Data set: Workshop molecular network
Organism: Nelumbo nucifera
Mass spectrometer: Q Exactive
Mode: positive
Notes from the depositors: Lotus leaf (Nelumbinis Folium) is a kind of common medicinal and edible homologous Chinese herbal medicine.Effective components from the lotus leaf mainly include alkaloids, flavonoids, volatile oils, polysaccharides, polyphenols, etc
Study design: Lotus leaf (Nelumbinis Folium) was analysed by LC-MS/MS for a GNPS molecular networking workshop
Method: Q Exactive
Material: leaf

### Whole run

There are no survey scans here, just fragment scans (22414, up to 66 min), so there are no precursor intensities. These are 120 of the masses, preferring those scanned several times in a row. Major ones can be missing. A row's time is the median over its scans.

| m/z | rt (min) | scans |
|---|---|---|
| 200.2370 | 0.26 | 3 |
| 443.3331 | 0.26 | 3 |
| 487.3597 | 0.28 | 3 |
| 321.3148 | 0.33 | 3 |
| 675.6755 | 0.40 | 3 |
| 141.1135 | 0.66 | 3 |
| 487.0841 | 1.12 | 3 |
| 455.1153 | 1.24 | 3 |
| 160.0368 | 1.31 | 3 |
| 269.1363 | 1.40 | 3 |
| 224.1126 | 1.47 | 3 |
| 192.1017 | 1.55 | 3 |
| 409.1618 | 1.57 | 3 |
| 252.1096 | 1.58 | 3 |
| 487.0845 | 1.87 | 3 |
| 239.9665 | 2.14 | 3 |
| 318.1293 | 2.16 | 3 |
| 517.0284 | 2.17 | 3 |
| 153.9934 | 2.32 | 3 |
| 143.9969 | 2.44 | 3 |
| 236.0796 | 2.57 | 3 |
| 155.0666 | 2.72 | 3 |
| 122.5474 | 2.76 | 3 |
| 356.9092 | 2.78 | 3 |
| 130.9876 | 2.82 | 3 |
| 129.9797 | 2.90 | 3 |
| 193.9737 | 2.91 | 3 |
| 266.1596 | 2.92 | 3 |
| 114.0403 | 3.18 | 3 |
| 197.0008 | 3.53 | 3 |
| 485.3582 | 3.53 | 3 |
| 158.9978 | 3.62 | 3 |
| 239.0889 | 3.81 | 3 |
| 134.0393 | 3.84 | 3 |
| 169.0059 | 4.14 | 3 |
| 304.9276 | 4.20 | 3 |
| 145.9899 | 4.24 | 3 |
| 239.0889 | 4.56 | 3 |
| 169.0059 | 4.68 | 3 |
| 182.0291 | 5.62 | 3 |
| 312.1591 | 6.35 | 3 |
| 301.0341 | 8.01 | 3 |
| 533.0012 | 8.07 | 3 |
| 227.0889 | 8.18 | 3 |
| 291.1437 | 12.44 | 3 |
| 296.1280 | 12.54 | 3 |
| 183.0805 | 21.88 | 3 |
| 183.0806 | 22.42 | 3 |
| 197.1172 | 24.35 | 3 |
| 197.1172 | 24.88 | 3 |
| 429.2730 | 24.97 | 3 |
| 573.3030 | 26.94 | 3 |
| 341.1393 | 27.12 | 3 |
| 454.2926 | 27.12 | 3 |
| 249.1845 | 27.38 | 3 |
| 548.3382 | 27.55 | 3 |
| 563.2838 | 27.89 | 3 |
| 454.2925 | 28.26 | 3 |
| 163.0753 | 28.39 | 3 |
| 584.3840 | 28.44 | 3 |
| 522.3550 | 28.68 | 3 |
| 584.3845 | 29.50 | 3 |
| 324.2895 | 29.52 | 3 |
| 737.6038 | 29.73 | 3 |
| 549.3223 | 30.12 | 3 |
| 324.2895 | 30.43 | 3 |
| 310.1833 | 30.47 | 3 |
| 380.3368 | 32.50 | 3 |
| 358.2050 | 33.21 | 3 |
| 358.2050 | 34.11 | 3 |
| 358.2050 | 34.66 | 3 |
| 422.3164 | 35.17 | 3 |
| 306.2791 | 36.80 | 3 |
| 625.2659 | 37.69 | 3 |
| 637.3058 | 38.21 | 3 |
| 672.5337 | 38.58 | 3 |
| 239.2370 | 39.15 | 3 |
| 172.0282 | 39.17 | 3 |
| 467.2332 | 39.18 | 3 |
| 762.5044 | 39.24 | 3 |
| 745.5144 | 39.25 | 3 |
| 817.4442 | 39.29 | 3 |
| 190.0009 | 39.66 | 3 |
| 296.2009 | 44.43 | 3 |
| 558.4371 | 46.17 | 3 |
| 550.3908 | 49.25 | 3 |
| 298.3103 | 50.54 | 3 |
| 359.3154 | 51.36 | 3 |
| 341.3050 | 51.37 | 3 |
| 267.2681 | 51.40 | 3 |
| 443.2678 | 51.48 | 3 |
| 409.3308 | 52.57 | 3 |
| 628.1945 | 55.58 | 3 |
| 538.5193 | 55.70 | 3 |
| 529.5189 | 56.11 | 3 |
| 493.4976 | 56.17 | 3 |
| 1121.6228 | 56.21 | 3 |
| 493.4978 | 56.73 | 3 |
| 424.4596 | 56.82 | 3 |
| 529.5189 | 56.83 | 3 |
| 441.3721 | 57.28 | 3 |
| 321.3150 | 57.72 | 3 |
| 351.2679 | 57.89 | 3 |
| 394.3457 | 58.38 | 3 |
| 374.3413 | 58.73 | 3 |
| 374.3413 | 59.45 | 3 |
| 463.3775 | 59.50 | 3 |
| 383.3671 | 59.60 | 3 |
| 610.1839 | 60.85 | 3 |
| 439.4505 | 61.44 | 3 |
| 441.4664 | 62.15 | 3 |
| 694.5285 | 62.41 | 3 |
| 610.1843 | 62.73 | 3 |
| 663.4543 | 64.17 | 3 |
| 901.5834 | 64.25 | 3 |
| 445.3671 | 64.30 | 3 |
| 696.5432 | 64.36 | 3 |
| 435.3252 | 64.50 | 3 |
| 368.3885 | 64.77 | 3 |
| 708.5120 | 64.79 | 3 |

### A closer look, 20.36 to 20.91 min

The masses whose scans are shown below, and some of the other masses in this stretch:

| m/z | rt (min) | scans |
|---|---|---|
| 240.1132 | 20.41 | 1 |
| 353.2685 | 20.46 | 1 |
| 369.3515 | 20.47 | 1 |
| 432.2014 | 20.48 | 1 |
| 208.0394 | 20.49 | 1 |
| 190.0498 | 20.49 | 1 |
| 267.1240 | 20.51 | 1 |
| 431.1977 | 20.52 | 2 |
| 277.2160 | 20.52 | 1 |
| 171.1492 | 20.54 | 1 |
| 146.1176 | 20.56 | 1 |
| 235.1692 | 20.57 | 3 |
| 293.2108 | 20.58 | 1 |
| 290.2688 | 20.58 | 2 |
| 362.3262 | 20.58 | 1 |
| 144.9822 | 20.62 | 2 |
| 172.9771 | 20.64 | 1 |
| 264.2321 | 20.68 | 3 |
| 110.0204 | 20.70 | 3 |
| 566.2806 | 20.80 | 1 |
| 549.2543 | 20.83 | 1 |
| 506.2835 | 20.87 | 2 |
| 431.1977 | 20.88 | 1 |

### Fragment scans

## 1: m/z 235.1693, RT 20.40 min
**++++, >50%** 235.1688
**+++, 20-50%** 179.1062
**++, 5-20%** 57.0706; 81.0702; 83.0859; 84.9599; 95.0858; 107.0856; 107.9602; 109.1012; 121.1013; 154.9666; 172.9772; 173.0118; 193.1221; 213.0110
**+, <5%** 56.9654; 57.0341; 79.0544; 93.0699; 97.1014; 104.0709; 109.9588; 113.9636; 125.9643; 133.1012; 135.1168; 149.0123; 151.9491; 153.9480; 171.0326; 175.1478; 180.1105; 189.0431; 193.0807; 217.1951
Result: The ion is C15H23O2+.
Assigned peaks:
- 57.0341: C3H5O+
- 57.0706: C4H9+
- 79.0544: C6H7+
- 81.0702: C6H9+
- 83.0859: C6H11+
- 93.0699: C7H9+
- 95.0858: C7H11+
- 97.1014: C7H13+
- 107.0856: C8H11+
- 109.1012: C8H13+
- 121.1013: C9H13+
- 133.1012: C10H13+
- 135.1168: C10H15+
- 175.1478: C13H19+ loss of C2H4O2
- 179.1062: C11H15O2+ loss of C4H8
- 193.1221: C12H17O2+ loss of C3H6
- 235.1688: precursor

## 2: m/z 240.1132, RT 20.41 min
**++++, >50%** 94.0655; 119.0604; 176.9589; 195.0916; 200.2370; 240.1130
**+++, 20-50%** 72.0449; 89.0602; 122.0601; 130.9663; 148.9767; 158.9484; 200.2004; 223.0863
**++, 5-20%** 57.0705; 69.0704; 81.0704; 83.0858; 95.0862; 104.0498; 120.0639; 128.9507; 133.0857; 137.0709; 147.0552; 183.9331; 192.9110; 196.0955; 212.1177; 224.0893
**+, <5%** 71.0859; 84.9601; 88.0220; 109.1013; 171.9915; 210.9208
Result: C14H14N3O+; most likely C14H13N3O as [M+H]+. No structure assigned.
Assigned peaks:
- 57.0705: C4H9+
- 69.0704: C5H9+
- 72.0449: C3H6NO+
- 81.0704: C6H9+
- 94.0655: C6H8N+
- 104.0498: C7H6N+
- 119.0604: C7H7N2+
- 122.0601: C7H8NO+
- 137.0709: C7H9N2O+
- 147.0552: C8H7N2O+ loss of C6H7N
- 195.0916: C13H11N2+ loss of CH3NO
- 212.1177: C13H14N3+ loss of CO
- 223.0863: C14H11N2O+ loss of NH3
- 240.1130: precursor

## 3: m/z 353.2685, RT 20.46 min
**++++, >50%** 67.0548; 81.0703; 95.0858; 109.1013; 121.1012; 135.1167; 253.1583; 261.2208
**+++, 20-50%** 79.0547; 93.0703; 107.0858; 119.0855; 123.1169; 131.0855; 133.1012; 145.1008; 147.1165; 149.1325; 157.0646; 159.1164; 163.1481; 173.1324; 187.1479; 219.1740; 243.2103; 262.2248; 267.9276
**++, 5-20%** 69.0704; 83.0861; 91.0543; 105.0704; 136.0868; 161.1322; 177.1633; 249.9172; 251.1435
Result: [M+H]+ of MG 18:3, C21H36O4.
Assigned peaks:
- 67.0548: C5H7+
- 69.0704: C5H9+
- 79.0547: C6H7+
- 81.0703: C6H9+
- 83.0861: C6H11+
- 91.0543: C7H7+
- 93.0703: C7H9+
- 95.0858: C7H11+
- 105.0704: C8H9+
- 107.0858: C8H11+
- 109.1013: C8H13+
- 119.0855: C9H11+
- 121.1012: C9H13+
- 123.1169: C9H15+
- 131.0855: C10H11+
- 133.1012: C10H13+
- 135.1167: C10H15+
- 145.1008: C11H13+
- 147.1165: C11H15+
- 149.1325: C11H17+
- 157.0646: C11H9O+
- 159.1164: C12H15+
- 161.1322: C12H17+
- 163.1481: C12H19+
- 173.1324: C13H17+
- 177.1633: C13H21+
- 187.1479: C14H19+
- 219.1740: C15H23O+
- 243.2103: C18H27+
- 261.2208: C18H29O+ loss of C3H8O3

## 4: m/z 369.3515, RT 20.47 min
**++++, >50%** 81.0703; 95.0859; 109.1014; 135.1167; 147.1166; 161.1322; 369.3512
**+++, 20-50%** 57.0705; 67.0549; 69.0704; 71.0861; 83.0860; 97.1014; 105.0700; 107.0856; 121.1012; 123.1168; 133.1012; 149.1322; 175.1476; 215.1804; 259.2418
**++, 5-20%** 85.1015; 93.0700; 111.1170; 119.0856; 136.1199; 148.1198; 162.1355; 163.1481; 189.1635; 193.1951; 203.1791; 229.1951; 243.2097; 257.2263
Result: The ion is C27H45+.
Assigned peaks:
- 57.0705: C4H9+
- 67.0549: C5H7+
- 69.0704: C5H9+
- 71.0861: C5H11+
- 81.0703: C6H9+
- 83.0860: C6H11+
- 85.1015: C6H13+
- 93.0700: C7H9+
- 95.0859: C7H11+
- 97.1014: C7H13+
- 105.0700: C8H9+
- 107.0856: C8H11+
- 109.1014: C8H13+
- 111.1170: C8H15+
- 119.0856: C9H11+
- 121.1012: C9H13+
- 123.1168: C9H15+
- 133.1012: C10H13+
- 135.1167: C10H15+
- 147.1166: C11H15+
- 149.1322: C11H17+
- 161.1322: C12H17+
- 163.1481: C12H19+
- 175.1476: C13H19+
- 189.1635: C14H21+
- 193.1951: C14H25+
- 203.1791: C15H23+
- 215.1804: C16H23+
- 229.1951: C17H25+
- 257.2263: C19H29+
- 259.2418: C19H31+
- 369.3512: precursor

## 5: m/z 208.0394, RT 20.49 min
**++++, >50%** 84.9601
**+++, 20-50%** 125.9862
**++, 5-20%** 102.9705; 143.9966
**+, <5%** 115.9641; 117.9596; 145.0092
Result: Likely calcium adduct ion: CaC7H10N3O2+.

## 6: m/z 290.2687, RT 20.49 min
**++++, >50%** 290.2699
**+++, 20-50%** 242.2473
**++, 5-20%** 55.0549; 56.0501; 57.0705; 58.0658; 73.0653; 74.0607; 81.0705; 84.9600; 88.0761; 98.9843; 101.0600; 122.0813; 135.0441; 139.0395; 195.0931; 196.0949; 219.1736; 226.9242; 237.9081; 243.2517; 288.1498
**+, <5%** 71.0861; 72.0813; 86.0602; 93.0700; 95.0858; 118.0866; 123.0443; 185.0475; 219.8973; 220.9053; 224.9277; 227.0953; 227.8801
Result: Tentative composition C16H36NO3+.
Assigned peaks:
- 55.0549: C4H7+
- 56.0501: C3H6N+
- 57.0705: C4H9+
- 58.0658: C3H8N+
- 71.0861: C5H11+
- 72.0813: C4H10N+
- 73.0653: C4H9O+
- 74.0607: C3H8NO+
- 81.0705: C6H9+
- 86.0602: C4H8NO+
- 88.0761: C4H10NO+
- 93.0700: C7H9+
- 95.0858: C7H11+
- 101.0600: C5H9O2+
- 118.0866: C5H12NO2+
- 122.0813: C4H12NO3+
- 242.2473: C15H32NO+ loss of CH4O2
- 290.2699: precursor
Possible structures for C16H32O3 [M+NH4]+ (probability):
- 16-hydroxypalmitic acid, O=C(O)CCCCCCCCCCCCCCCO 0.25
- hydroxyhexadecanoate, CCCCCCCCCCCCCCC(O)C(=O)O 0.06
- not listed 0.69

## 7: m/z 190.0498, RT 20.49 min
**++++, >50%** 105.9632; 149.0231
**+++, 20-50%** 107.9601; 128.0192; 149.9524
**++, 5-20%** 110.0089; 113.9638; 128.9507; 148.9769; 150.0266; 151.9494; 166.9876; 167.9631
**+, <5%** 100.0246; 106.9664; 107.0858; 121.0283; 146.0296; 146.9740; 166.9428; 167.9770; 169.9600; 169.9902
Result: Tentative composition C10H8NO3+. Much of the strong signal is not assigned to this ion.

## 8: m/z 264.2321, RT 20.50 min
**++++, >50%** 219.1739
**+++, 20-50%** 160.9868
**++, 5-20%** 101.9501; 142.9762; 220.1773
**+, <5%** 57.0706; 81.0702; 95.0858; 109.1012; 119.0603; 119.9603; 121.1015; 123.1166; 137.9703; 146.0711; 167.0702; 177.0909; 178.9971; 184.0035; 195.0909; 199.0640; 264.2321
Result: The ion is C17H30NO+. Class: Benzene and substituted derivatives.
Assigned peaks:
- 219.1739: C15H23O+ loss of C2H7N
- 264.2321: precursor

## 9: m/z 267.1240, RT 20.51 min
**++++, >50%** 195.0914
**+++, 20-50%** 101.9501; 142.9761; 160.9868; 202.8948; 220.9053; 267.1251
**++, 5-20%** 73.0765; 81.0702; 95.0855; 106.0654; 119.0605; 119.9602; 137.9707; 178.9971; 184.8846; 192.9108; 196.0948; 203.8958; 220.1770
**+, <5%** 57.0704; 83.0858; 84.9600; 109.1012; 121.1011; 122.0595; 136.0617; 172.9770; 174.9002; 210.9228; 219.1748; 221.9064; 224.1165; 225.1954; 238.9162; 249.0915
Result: By mass alone: 119.0605 C7H7N2+, 106.0654 C7H8N+, 95.0855 C7H11+, 81.0702 C6H9+, 73.0765 C3H9N2+.

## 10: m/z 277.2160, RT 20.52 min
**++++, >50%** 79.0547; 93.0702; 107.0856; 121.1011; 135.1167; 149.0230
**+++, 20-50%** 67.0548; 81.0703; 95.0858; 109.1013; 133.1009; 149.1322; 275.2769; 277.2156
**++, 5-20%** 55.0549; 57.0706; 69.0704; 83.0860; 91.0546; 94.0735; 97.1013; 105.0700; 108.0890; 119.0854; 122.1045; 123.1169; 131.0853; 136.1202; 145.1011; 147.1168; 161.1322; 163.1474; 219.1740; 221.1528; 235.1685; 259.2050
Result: The ion is C18H29O2+.
Assigned peaks:
- 55.0549: C4H7+
- 57.0706: C4H9+
- 67.0548: C5H7+
- 69.0704: C5H9+
- 79.0547: C6H7+
- 81.0703: C6H9+
- 83.0860: C6H11+
- 91.0546: C7H7+
- 93.0702: C7H9+
- 95.0858: C7H11+
- 97.1013: C7H13+
- 105.0700: C8H9+
- 107.0856: C8H11+
- 109.1013: C8H13+
- 119.0854: C9H11+
- 121.1011: C9H13+
- 123.1169: C9H15+
- 131.0853: C10H11+
- 133.1009: C10H13+
- 135.1167: C10H15+
- 145.1011: C11H13+
- 147.1168: C11H15+
- 149.1322: C11H17+
- 161.1322: C12H17+
- 163.1474: C12H19+
- 219.1740: C15H23O+ loss of C3H6O
- 259.2050: C18H27O+ loss of H2O
- 277.2156: precursor

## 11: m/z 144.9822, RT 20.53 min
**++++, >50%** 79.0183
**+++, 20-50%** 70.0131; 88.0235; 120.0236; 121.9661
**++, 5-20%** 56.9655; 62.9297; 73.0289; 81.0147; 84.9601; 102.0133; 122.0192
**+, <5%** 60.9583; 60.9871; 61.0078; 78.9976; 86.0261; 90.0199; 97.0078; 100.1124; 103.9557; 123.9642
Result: Unassigned.

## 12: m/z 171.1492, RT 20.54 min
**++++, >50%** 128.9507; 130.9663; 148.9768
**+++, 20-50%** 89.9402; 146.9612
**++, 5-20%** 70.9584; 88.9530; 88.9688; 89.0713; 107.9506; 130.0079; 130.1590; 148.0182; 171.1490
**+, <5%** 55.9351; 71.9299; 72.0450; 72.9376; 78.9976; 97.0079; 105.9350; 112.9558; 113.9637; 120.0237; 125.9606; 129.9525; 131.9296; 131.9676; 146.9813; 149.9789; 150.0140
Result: Tentative composition C9H19N2O+. The call may need more than this one scan. Much of the strong signal is not assigned to this ion.

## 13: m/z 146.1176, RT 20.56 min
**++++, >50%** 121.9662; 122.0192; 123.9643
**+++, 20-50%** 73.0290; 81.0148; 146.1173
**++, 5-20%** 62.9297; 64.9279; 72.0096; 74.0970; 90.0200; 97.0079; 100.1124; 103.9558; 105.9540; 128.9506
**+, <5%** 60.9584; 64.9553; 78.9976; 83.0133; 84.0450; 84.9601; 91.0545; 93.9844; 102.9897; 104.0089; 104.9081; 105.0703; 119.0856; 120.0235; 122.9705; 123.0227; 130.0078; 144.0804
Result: Tentative composition C7H16NO2+. Much of the strong signal is not assigned to this ion.

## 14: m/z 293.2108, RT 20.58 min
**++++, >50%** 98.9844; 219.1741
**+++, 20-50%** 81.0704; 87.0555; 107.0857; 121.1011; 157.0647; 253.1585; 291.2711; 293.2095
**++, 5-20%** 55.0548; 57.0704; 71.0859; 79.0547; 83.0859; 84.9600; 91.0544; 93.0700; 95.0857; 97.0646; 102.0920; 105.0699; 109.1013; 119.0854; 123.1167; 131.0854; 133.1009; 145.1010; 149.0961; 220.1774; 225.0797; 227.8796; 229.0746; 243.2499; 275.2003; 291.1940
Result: The ion is C18H29O3+.
Assigned peaks:
- 55.0548: C4H7+
- 57.0704: C4H9+
- 71.0859: C5H11+
- 79.0547: C6H7+
- 81.0704: C6H9+
- 83.0859: C6H11+
- 91.0544: C7H7+
- 93.0700: C7H9+
- 95.0857: C7H11+
- 97.0646: C6H9O+
- 105.0699: C8H9+
- 107.0857: C8H11+
- 109.1013: C8H13+
- 119.0854: C9H11+
- 121.1011: C9H13+
- 123.1167: C9H15+
- 131.0854: C10H11+
- 133.1009: C10H13+
- 145.1010: C11H13+
- 149.0961: C10H13O+
- 157.0647: C11H9O+
- 219.1741: C15H23O+ loss of C3H6O2
- 275.2003: C18H27O2+ loss of H2O
- 293.2095: precursor

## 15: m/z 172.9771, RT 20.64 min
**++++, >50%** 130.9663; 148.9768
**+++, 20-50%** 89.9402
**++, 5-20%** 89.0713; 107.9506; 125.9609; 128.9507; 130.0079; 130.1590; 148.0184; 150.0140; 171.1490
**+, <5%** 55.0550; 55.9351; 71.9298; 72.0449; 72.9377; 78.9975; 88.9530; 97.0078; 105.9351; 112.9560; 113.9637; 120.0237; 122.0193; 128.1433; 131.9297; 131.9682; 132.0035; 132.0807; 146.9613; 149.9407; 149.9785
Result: Likely inorganic or metal-containing ion.

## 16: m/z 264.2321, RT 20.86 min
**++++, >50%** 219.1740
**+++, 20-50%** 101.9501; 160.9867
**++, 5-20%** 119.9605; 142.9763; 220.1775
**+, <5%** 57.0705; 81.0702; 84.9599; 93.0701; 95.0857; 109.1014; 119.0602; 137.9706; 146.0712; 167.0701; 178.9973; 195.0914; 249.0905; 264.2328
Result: The ion is C17H30NO+.
Assigned peaks:
- 219.1740: C15H23O+ loss of C2H7N
- 264.2328: precursor

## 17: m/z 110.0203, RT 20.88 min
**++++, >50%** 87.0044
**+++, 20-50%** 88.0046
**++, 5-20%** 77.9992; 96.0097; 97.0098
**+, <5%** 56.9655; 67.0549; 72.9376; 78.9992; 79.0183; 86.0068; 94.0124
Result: Likely inorganic or metal-containing ion.

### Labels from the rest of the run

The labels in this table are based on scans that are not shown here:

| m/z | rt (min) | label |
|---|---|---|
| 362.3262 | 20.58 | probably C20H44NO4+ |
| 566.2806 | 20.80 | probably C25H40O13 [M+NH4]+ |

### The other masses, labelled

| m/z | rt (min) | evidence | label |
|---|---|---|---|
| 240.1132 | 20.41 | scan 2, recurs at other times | probably C14H13N3O [M+H]+ (perhaps background, or a peak's tail) |
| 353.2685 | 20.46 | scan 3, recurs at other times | MG 18:3, C21H36O4 [M+H]+ (perhaps background, or a peak's tail) |
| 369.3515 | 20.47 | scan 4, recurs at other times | C27H45+ (perhaps background, or a peak's tail) |
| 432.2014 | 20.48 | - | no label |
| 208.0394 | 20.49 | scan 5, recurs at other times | probably a calcium adduct ion (perhaps background, or a peak's tail) |
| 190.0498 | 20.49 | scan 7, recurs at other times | tentatively C10H8NO3+ (the spectrum may be mixed) (perhaps background, or a peak's tail) |
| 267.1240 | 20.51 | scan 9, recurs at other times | no label (perhaps background, or a peak's tail) |
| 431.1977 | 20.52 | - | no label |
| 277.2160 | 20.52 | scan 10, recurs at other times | C18H29O2+ (perhaps background, or a peak's tail) |
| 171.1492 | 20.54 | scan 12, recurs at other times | tentatively C9H19N2O+ (the spectrum may be mixed) (perhaps background, or a peak's tail) |
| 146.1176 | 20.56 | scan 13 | tentatively C7H16NO2+ (the spectrum may be mixed) |
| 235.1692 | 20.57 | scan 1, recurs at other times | C15H23O2+ (perhaps background, or a peak's tail) |
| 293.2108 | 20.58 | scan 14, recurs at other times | C18H29O3+ (perhaps background, or a peak's tail) |
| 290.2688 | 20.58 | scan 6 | tentatively C16H36NO3+ |
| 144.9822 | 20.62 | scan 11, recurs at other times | no label (perhaps background, or a peak's tail) |
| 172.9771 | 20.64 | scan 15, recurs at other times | probably an inorganic or metal-containing ion (perhaps background, or a peak's tail) |
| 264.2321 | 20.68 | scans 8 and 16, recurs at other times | C17H30NO+ (perhaps background, or a peak's tail) |
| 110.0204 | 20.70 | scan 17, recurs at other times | probably an inorganic or metal-containing ion (perhaps background, or a peak's tail) |
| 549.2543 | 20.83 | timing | probably [M+H]+ of the molecule that gives 566.2806 (C25H40O13) |
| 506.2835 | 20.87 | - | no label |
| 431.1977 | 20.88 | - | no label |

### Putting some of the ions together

- At 20.80 min, 2 masses probably come from one molecule, C25H40O13: 566.2806 [M+NH4]+ and 549.2543 [M+H]+.